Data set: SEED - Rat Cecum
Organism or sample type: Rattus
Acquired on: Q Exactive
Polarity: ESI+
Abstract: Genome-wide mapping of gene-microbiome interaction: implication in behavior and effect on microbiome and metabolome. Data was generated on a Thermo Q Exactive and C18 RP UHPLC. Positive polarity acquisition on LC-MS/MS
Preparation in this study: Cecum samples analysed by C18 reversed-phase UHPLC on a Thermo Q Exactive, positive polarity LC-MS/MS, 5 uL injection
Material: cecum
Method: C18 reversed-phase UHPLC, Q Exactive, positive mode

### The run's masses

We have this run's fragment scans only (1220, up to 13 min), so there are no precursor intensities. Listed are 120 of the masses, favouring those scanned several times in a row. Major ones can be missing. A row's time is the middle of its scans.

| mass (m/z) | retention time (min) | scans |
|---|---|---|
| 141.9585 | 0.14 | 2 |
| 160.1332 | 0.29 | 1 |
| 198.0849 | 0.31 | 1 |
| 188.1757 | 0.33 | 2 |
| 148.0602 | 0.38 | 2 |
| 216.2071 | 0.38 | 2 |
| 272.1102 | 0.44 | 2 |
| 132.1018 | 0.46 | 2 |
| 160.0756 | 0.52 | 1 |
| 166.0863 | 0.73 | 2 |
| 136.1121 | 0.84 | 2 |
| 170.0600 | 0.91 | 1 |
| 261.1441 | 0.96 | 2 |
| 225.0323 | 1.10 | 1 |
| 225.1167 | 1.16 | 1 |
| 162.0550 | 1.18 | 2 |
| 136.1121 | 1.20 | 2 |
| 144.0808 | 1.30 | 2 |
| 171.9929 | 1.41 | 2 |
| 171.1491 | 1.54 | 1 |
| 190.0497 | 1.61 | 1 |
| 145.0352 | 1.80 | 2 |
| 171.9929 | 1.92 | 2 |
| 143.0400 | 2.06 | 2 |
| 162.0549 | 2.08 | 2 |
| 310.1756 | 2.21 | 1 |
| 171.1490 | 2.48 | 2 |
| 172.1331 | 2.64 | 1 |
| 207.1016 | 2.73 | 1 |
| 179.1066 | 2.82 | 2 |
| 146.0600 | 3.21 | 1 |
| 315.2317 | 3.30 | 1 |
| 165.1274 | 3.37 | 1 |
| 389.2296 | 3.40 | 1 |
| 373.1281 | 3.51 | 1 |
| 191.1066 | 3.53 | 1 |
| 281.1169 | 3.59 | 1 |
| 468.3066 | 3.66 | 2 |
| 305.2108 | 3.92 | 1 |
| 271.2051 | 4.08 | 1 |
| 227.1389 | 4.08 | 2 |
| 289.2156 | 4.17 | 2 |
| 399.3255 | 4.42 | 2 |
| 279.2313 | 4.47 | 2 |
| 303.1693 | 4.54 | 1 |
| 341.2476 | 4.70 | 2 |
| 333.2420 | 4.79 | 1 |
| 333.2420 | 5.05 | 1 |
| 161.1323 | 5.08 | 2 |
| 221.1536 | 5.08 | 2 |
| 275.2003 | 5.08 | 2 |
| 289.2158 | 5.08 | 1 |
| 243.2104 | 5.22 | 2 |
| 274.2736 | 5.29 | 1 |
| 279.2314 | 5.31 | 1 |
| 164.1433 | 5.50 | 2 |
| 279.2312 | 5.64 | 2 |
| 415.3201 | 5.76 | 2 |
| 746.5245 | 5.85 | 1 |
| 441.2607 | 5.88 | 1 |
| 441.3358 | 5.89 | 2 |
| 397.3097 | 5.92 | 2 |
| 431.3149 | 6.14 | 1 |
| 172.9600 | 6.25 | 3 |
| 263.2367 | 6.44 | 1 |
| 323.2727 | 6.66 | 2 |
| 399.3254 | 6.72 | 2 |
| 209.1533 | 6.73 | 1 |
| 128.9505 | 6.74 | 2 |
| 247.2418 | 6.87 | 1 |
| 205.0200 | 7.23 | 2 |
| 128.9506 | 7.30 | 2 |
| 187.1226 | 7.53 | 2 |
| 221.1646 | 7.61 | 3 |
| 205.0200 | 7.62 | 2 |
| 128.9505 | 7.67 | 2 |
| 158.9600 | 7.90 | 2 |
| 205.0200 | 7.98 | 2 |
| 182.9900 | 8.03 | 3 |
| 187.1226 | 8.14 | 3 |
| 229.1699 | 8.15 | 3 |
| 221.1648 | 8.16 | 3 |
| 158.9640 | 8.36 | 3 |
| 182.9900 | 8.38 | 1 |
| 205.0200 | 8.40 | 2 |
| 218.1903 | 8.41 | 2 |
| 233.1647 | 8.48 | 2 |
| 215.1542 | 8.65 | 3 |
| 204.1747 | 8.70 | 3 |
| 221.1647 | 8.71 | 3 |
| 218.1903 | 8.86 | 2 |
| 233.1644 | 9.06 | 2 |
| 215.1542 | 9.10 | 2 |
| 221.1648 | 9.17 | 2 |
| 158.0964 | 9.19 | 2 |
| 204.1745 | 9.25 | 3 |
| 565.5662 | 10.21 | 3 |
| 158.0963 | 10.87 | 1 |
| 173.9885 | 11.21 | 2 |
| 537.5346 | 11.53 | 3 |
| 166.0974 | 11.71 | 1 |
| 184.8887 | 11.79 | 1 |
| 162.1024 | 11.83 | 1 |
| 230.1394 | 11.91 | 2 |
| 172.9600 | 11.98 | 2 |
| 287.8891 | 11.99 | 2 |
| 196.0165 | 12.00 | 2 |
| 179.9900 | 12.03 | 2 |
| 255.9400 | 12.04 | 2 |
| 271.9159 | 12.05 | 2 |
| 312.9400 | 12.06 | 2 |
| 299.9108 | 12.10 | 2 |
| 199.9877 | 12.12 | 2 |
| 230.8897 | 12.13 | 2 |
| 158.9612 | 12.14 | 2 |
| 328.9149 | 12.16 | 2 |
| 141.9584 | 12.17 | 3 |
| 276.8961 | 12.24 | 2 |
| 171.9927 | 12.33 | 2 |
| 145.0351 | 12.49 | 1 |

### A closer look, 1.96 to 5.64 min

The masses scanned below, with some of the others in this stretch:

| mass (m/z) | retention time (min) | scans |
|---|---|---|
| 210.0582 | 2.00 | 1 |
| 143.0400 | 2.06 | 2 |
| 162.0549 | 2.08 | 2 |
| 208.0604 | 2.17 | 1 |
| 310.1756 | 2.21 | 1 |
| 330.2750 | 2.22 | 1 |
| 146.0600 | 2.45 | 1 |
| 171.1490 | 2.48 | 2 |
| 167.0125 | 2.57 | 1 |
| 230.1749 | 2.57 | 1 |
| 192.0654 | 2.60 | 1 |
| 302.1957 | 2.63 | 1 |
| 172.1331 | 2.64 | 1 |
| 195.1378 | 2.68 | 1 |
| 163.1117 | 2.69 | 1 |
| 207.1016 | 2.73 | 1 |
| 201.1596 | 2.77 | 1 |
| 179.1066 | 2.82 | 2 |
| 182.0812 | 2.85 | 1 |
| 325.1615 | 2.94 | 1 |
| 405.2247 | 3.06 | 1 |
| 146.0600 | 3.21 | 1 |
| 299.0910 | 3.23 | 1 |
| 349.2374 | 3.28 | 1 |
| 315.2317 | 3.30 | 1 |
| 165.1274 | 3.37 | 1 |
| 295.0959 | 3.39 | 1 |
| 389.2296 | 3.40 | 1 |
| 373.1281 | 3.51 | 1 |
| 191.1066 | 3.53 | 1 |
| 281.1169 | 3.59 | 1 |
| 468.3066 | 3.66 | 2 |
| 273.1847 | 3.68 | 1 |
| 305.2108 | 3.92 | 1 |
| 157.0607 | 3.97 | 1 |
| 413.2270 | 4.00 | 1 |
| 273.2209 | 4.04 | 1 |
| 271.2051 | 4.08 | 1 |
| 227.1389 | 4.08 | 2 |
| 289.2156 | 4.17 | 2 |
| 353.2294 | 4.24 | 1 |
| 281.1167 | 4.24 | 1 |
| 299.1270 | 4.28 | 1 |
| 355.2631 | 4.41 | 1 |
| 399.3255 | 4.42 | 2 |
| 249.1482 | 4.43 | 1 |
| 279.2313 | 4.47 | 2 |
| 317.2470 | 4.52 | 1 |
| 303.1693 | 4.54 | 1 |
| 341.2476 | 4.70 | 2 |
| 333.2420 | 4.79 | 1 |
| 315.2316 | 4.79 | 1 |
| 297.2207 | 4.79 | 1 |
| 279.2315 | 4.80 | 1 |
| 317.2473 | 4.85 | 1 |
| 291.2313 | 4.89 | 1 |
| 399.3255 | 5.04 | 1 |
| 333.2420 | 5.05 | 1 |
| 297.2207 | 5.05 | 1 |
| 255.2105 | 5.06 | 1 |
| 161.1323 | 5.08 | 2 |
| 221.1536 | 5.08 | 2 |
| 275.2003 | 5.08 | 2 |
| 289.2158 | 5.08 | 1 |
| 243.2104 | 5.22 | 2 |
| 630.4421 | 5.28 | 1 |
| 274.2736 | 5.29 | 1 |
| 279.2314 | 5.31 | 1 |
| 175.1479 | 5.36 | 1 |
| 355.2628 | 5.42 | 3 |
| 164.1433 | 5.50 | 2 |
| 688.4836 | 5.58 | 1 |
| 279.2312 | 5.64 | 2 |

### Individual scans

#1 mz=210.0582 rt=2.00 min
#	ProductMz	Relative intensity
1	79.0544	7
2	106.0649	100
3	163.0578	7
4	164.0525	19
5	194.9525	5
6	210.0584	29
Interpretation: Fragment formulas: 164.0525 C9H10NS+, 106.0649 C7H8N+, 79.0544 C6H7+. C10H12NO2S+; most likely C10H11NO2S as [M+H]+. No structure assigned.

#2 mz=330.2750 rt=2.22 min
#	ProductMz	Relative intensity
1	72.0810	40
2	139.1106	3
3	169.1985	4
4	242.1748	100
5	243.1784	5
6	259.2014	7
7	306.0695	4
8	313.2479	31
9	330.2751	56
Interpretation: Peaks explained: 242.1748 C13H24NO3+, 72.0810 C4H10N+. C17H36N3O3+; most likely C17H35N3O3 as [M+H]+. No structure assigned.
Structure candidates for C17H35N3O3 [M+H]+, most likely first:
- NCCCCNCCCNC(=O)CCCCCCCCC(=O)O (in silico) (0.14)
- NCCCNCCCCNC(=O)CCCCCCCCC(=O)O (in silico) (0.07)
- other (0.79)

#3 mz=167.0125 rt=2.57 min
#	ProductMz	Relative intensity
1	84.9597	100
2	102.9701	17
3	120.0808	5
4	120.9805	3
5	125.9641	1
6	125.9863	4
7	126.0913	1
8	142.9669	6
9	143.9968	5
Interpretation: Likely calcium adduct ion: CaC5H7N2O2+.

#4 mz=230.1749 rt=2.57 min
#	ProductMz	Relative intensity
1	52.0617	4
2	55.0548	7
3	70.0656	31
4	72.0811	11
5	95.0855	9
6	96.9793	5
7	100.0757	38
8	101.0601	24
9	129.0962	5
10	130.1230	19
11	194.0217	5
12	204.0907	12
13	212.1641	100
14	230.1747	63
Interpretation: Assigned ions: 212.1641 C12H22NO2+, 100.0757 C5H10NO+. Ion formula C12H24NO3+; adduct and structure open.

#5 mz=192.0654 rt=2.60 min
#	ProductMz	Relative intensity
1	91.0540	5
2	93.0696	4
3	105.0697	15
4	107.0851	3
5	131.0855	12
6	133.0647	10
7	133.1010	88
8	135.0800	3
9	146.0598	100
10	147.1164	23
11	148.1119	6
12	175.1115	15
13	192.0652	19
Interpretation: Assigned ions: 146.0598 C9H8NO+, 105.0697 C8H9+. C10H10NO3+; most likely C10H9NO3 as [M+H]+. No structure assigned.

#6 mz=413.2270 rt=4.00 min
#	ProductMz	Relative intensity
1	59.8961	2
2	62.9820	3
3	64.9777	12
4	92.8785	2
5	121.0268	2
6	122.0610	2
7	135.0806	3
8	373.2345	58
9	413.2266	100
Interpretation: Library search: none. No formula scored well.

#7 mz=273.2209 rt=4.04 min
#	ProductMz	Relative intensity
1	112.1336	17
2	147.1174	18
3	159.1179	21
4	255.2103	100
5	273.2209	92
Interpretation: Ion formula C19H29O+; adduct and structure open.
Structure candidates for C19H30O2 [M+H-H2O]+, most likely first:
- Dihydrotestosterone, CC12CCC3C(CCC4CC(=O)CCC43C)C1CCC2O (0.28)
- Androsterone, CC12CCC3C(CCC4CC(O)CCC43C)C1CCC2=O (0.06)
- CC12CC3CCC4CC(O)CCC4(C)C3CC1CCC2=O (0.04)
- other (0.62)

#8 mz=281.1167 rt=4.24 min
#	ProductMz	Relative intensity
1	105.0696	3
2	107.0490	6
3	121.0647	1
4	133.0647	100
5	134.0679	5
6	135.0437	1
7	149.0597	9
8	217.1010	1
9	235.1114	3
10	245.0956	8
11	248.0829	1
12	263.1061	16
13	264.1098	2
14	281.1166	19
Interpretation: Ion formula C18H17O3+; adduct and structure open.

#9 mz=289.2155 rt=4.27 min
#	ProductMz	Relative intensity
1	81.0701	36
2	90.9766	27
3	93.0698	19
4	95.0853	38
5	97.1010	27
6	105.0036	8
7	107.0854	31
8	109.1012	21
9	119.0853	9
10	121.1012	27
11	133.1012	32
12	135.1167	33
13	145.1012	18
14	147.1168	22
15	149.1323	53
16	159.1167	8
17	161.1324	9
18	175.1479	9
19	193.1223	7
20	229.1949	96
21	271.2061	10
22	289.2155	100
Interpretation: Fragments: 229.1949 C17H25+, 149.1323 C11H17+, 95.0853 C7H11+. Ion formula C19H29O2+; adduct and structure open.
Structure candidates, most likely first:
- Oxandrolone, CC12COC(=O)CC1CCC1C2CCC2(C)C1CCC2(C)O as [M+H-H2O]+ (0.14)
- CC1(C)CCC2=C1CCC1C2CCC2CC(=O)OCC21C as [M+H]+ (0.09)
- other (0.77)

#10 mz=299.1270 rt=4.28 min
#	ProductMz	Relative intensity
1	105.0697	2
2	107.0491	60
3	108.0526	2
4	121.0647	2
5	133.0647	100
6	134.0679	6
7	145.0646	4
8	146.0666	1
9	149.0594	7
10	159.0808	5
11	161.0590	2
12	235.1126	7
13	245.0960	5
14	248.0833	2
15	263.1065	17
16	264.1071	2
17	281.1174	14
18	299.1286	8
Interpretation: Assigned ions: 281.1174 C18H17O3+, 263.1065 C18H15O2+, 235.1126 C17H15O+, 149.0594 C9H9O2+, 133.0647 C9H9O+, 107.0491 C7H7O+. Neutral formula C18H18O4 ([M+H]+); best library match Enterolactone, SMILES O=C1OCC(Cc2cccc(O)c2)C1Cc1cccc(O)c1.

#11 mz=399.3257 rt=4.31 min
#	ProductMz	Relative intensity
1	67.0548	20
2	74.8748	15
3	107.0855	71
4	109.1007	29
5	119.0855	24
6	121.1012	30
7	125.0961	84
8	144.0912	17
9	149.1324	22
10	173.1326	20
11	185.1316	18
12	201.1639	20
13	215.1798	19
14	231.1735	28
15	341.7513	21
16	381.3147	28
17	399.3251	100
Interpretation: Fragments: 125.0961 C8H13O+, 121.1012 C9H13+, 107.0855 C8H11+. Ion formula C27H43O2+; adduct and structure open. Likely class: Steroids and steroid derivatives.

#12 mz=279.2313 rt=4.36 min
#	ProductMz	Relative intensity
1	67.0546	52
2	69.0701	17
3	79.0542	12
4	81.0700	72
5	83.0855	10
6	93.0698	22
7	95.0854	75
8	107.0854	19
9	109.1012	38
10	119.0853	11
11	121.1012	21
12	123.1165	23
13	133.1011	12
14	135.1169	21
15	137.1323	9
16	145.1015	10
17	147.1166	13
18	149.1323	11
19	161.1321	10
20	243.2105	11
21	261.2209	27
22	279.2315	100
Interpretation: Fragments: 95.0854 C7H11+, 81.0700 C6H9+, 67.0546 C5H7+. Ion formula C18H31O2+; adduct and structure open. Likely class: Fatty Acyls.

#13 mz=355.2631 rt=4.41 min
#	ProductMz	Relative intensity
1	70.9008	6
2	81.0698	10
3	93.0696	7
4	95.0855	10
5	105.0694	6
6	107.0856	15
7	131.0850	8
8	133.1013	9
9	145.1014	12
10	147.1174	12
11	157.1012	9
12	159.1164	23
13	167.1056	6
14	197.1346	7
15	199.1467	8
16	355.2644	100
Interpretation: Fragments: 159.1164 C12H15+, 147.1174 C11H15+, 145.1014 C11H13+, 107.0856 C8H11+, 95.0855 C7H11+, 81.0698 C6H9+. Ion formula C24H35O2+; adduct and structure open.
Structure candidates for C24H38O4 [M+H-2H2O]+, most likely first:
- Apocholic acid, CC(CCC(=O)O)C1CCC2=C3CCC4CC(O)CCC4(C)C3CC(O)C21C (0.11)
- 3alpha,7beta-Dihydroxy-5beta-chol-22-en-24-oic Acid, CC(C=CC(=O)O)C1CCC2C3C(O)CC4CC(O)CCC4(C)C3CCC12C (0.05)
- other (0.84)

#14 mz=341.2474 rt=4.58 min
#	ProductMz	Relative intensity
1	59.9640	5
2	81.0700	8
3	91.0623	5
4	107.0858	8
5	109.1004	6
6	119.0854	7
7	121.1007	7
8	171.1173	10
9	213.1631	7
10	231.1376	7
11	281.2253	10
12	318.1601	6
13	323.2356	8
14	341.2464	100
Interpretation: Peaks explained: 281.2253 C21H29+, 171.1173 C13H15+, 81.0700 C6H9+. Ion formula C23H33O2+; adduct and structure open.

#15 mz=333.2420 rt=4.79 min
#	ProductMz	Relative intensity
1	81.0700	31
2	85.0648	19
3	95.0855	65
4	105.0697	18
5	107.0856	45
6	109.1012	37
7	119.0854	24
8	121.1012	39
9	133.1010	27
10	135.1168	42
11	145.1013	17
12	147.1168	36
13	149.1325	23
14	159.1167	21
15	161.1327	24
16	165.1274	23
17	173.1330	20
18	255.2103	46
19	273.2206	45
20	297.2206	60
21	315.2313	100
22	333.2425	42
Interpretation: Fragment formulas: 315.2313 C21H31O2+, 297.2206 C21H29O+, 255.2103 C19H27+, 95.0855 C7H11+. C21H33O3+; most likely C21H32O3 as [M+H]+. No structure assigned.
Structure candidates for C21H32O3 [M+H]+, most likely first:
- Alfaxalone, CC(=O)C1CCC2C3CCC4CC(O)CCC4(C)C3C(=O)CC12C (0.24)
- CC(=O)C1CCC2C3CCC4CCC(O)CC4(C)C3C(=O)CC12C (0.06)
- CC(=O)C1CCC2C3CCC4CCCC(O)C4(C)C3C(=O)CC12C (0.05)
- CC(=O)C1CCC2C3CCC4CC(O)C(=O)CC4(C)C3CCC12C (0.05)
- CC(=O)C1CCC2(C)C(CCC3C4CCC(=O)OC4(C)CCC32)C1 (in silico) (0.03)
- other (0.57)

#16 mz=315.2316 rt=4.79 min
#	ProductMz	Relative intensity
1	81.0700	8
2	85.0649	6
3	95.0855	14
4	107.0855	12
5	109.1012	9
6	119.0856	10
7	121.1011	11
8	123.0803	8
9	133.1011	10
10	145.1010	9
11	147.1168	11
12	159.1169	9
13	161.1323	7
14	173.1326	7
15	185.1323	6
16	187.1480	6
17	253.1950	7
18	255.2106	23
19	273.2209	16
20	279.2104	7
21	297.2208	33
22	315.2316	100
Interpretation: Comes out with scan 15, and together they fit one molecule, C21H32O3, as [M+H]+ there and [M+H-H2O]+ here. That would make the ion C21H31O2+.

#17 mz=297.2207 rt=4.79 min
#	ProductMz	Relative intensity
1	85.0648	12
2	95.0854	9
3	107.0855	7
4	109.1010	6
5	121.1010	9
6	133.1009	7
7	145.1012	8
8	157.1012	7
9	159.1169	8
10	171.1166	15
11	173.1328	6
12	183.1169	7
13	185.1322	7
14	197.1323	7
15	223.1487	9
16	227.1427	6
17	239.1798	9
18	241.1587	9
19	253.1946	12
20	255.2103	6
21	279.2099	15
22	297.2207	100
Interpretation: Elutes with scan 15, and the two masses fit one molecule, C21H32O3, as [M+H]+ there and [M+H-2H2O]+ here. So this ion is probably C21H29O+.

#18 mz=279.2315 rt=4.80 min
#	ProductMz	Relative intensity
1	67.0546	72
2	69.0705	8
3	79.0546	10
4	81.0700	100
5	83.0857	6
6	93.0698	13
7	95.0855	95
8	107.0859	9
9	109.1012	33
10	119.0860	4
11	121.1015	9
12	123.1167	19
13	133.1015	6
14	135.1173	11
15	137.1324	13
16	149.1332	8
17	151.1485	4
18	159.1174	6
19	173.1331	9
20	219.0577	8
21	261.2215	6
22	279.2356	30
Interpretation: Peaks explained: 95.0855 C7H11+, 81.0700 C6H9+, 67.0546 C5H7+. Ion formula C18H31O2+; adduct and structure open. Likely class: Fatty Acyls.

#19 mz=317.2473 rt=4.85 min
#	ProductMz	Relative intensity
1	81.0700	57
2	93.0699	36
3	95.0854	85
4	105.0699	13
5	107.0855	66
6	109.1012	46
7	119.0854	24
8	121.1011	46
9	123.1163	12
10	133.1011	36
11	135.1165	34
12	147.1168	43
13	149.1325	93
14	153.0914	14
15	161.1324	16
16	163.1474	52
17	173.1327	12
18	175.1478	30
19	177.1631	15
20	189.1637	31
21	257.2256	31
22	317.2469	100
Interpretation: Assigned product ions: 149.1325 C11H17+, 95.0854 C7H11+. Ion formula C21H33O2+; adduct and structure open.

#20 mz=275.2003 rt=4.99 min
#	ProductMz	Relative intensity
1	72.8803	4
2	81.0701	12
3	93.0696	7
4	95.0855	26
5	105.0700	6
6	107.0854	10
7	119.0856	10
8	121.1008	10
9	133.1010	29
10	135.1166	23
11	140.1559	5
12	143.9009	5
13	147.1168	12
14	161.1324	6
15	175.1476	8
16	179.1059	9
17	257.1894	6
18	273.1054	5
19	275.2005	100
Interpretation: Fragment formulas: 147.1168 C11H15+, 135.1166 C10H15+, 133.1010 C10H13+, 107.0854 C8H11+, 95.0855 C7H11+, 81.0701 C6H9+. Ion formula C18H27O2+; adduct and structure open.

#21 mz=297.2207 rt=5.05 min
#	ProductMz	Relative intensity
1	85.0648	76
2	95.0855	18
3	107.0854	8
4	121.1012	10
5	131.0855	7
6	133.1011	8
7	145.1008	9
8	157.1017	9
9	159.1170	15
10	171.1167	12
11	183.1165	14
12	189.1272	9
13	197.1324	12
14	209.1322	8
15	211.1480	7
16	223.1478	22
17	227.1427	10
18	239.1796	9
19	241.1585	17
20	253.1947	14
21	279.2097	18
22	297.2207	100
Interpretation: Assigned ions: 223.1478 C17H19+, 95.0855 C7H11+, 85.0648 C5H9O+. Ion formula C21H29O+; adduct and structure open.

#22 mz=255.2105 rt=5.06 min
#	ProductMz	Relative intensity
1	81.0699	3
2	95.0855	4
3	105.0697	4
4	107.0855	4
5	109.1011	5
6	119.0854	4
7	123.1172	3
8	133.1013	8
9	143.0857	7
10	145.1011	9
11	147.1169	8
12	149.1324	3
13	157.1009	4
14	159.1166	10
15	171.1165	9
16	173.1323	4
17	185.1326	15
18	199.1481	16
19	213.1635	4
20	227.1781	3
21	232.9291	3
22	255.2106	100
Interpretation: Ion formula C19H27+; adduct and structure open.

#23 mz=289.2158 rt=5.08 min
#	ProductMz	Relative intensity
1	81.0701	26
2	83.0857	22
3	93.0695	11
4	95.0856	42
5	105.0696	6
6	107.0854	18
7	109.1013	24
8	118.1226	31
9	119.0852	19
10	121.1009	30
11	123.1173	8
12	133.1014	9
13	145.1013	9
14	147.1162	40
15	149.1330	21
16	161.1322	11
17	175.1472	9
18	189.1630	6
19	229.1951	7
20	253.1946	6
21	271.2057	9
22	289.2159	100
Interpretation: Assigned ions: 147.1162 C11H15+, 121.1009 C9H13+, 109.1013 C8H13+, 95.0856 C7H11+, 83.0857 C6H11+, 81.0701 C6H9+. Ion formula C19H29O2+; adduct and structure open.

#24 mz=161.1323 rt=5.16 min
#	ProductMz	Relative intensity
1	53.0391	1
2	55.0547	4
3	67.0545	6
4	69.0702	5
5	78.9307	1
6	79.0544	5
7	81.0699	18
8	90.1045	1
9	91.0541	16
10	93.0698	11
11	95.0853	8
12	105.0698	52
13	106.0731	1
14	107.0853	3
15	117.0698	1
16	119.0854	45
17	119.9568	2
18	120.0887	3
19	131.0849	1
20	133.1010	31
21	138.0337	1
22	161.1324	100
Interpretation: Fragments: 119.0854 C9H11+, 105.0698 C8H9+. Ion formula C12H17+; adduct and structure open.

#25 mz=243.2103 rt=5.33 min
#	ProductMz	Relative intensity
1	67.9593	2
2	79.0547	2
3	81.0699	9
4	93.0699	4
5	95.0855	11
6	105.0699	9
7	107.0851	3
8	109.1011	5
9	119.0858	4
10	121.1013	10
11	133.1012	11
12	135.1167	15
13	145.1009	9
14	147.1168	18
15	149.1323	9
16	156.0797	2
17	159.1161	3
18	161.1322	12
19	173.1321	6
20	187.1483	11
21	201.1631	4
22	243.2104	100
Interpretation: Assigned product ions: 187.1483 C14H19+, 161.1322 C12H17+, 147.1168 C11H15+, 135.1167 C10H15+, 133.1012 C10H13+, 95.0855 C7H11+. Ion formula C18H27+; adduct and structure open.

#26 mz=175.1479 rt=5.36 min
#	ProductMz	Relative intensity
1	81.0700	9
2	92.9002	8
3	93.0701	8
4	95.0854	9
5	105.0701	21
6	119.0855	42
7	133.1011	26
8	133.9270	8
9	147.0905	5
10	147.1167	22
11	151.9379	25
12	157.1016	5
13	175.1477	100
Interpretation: Assigned product ions: 147.1167 C11H15+, 133.1011 C10H13+, 119.0855 C9H11+, 105.0701 C8H9+, 95.0854 C7H11+, 81.0700 C6H9+. Ion formula C13H19+; adduct and structure open.

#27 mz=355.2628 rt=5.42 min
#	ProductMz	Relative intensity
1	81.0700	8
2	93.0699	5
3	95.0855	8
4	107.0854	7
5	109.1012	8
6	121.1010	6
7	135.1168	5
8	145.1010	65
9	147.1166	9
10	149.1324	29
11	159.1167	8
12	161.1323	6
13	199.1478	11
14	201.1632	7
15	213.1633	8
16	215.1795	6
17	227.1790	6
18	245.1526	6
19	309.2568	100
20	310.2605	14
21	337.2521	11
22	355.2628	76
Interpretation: Peaks explained: 309.2568 C23H33+, 149.1324 C11H17+, 145.1010 C11H13+. Ion formula C24H35O2+; adduct and structure open.

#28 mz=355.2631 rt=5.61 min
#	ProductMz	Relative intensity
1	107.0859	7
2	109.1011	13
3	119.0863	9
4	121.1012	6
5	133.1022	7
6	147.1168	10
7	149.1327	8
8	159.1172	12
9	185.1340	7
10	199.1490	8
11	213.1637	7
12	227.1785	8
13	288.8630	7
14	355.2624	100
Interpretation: Assigned ions: 159.1172 C12H15+, 109.1011 C8H13+. Ion formula C24H35O2+; adduct and structure open.
Structure candidates for C24H38O4 [M+H-2H2O]+, most likely first:
- Apocholic acid, CC(CCC(=O)O)C1CCC2=C3CCC4CC(O)CCC4(C)C3CC(O)C21C (0.16)
- 3a,7k-chenodeoxy-cholic-acid, CC(CCC(=O)O)C1CCC2C3C(=O)CC4CC(O)CCC4(C)C3CCC12C (0.05)
- other (0.79)

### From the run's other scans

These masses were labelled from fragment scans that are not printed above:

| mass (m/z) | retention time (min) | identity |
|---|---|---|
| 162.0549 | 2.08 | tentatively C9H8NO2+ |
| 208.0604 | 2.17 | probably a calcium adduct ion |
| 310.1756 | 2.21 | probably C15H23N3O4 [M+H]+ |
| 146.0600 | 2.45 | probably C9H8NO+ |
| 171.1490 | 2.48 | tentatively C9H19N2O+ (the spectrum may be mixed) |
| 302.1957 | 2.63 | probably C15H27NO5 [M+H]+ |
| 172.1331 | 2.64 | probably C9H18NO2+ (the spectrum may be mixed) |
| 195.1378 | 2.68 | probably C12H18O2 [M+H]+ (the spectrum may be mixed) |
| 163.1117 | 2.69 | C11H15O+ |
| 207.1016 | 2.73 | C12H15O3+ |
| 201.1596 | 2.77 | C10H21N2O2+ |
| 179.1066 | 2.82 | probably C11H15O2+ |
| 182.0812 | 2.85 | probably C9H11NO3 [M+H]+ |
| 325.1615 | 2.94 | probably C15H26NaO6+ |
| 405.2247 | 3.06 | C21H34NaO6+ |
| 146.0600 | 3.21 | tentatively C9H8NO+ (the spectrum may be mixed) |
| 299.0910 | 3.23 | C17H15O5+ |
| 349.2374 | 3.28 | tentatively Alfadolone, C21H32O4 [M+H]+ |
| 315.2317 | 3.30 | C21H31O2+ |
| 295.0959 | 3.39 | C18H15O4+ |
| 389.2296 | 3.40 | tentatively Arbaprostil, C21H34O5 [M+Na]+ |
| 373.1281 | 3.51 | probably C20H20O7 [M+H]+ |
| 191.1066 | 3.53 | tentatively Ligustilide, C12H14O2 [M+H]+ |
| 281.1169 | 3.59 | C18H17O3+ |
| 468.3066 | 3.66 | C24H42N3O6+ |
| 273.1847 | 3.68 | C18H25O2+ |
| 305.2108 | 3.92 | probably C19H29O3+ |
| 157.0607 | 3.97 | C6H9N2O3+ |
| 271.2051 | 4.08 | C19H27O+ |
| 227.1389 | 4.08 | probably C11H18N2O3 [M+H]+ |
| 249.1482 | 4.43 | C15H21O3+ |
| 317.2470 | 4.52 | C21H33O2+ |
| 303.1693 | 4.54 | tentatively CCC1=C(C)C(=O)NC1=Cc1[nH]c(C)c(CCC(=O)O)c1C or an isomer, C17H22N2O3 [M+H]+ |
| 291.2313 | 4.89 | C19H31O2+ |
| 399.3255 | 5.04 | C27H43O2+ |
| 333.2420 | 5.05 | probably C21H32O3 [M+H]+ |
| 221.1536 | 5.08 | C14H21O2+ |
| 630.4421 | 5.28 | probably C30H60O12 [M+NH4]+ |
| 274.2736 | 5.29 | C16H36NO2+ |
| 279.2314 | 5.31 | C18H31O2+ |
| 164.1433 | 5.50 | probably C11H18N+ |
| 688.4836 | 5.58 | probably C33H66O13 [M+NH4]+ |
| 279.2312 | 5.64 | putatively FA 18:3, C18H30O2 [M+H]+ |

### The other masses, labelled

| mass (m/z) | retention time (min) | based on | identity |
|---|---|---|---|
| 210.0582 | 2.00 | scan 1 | probably C10H11NO2S [M+H]+ |
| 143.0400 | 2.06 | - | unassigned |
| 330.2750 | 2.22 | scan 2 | probably C17H35N3O3 [M+H]+ |
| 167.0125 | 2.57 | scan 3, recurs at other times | probably a calcium adduct ion (perhaps background, or a peak's tail) |
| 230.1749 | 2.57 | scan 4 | C12H24NO3+ |
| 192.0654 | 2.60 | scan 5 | probably C10H9NO3 [M+H]+ |
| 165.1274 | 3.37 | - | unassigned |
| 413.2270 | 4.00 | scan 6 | unassigned |
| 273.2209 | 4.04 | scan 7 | C19H29O+ |
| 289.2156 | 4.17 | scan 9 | C19H29O2+ |
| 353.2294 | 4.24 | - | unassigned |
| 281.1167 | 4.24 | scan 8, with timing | probably [M+H-H2O]+ of the molecule that gives 299.1270 (putatively Enterolactone) |
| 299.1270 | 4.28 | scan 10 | putatively Enterolactone, C18H18O4 [M+H]+ |
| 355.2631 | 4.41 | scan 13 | C24H35O2+ |
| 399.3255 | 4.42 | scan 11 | C27H43O2+ |
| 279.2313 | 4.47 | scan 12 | C18H31O2+ |
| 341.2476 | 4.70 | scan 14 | C23H33O2+ |
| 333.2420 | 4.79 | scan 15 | probably C21H32O3 [M+H]+ |
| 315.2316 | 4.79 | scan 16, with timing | probably [M+H-H2O]+ of the molecule that gives 333.2420 (C21H32O3) |
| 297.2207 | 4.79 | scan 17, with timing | probably [M+H-2H2O]+ of the molecule that gives 333.2420 (C21H32O3) |
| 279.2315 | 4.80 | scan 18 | C18H31O2+ |
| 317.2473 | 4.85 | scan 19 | C21H33O2+ |
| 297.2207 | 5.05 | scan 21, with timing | probably [M+H-2H2O]+ of the molecule that gives 333.2420 (C21H32O3) |
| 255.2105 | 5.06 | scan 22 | C19H27+ |
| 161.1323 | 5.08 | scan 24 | C12H17+ |
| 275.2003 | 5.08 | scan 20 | C18H27O2+ |
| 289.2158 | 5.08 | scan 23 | C19H29O2+ |
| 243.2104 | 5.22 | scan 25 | C18H27+ |
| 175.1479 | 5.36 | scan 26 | C13H19+ |
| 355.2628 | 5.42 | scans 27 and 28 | C24H35O2+ |

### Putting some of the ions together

- At 4.28 min, 2 masses probably come from one molecule, putatively Enterolactone (C18H18O4): 299.1270 [M+H]+ and 281.1167 [M+H-H2O]+.
- At 4.79 min, 3 masses probably come from one molecule, C21H32O3: 333.2420 [M+H]+, 315.2316 [M+H-H2O]+ and 297.2207 [M+H-2H2O]+.
- At 5.05 min, 2 masses probably come from one molecule, C21H32O3: 333.2420 [M+H]+ and 297.2207 [M+H-2H2O]+.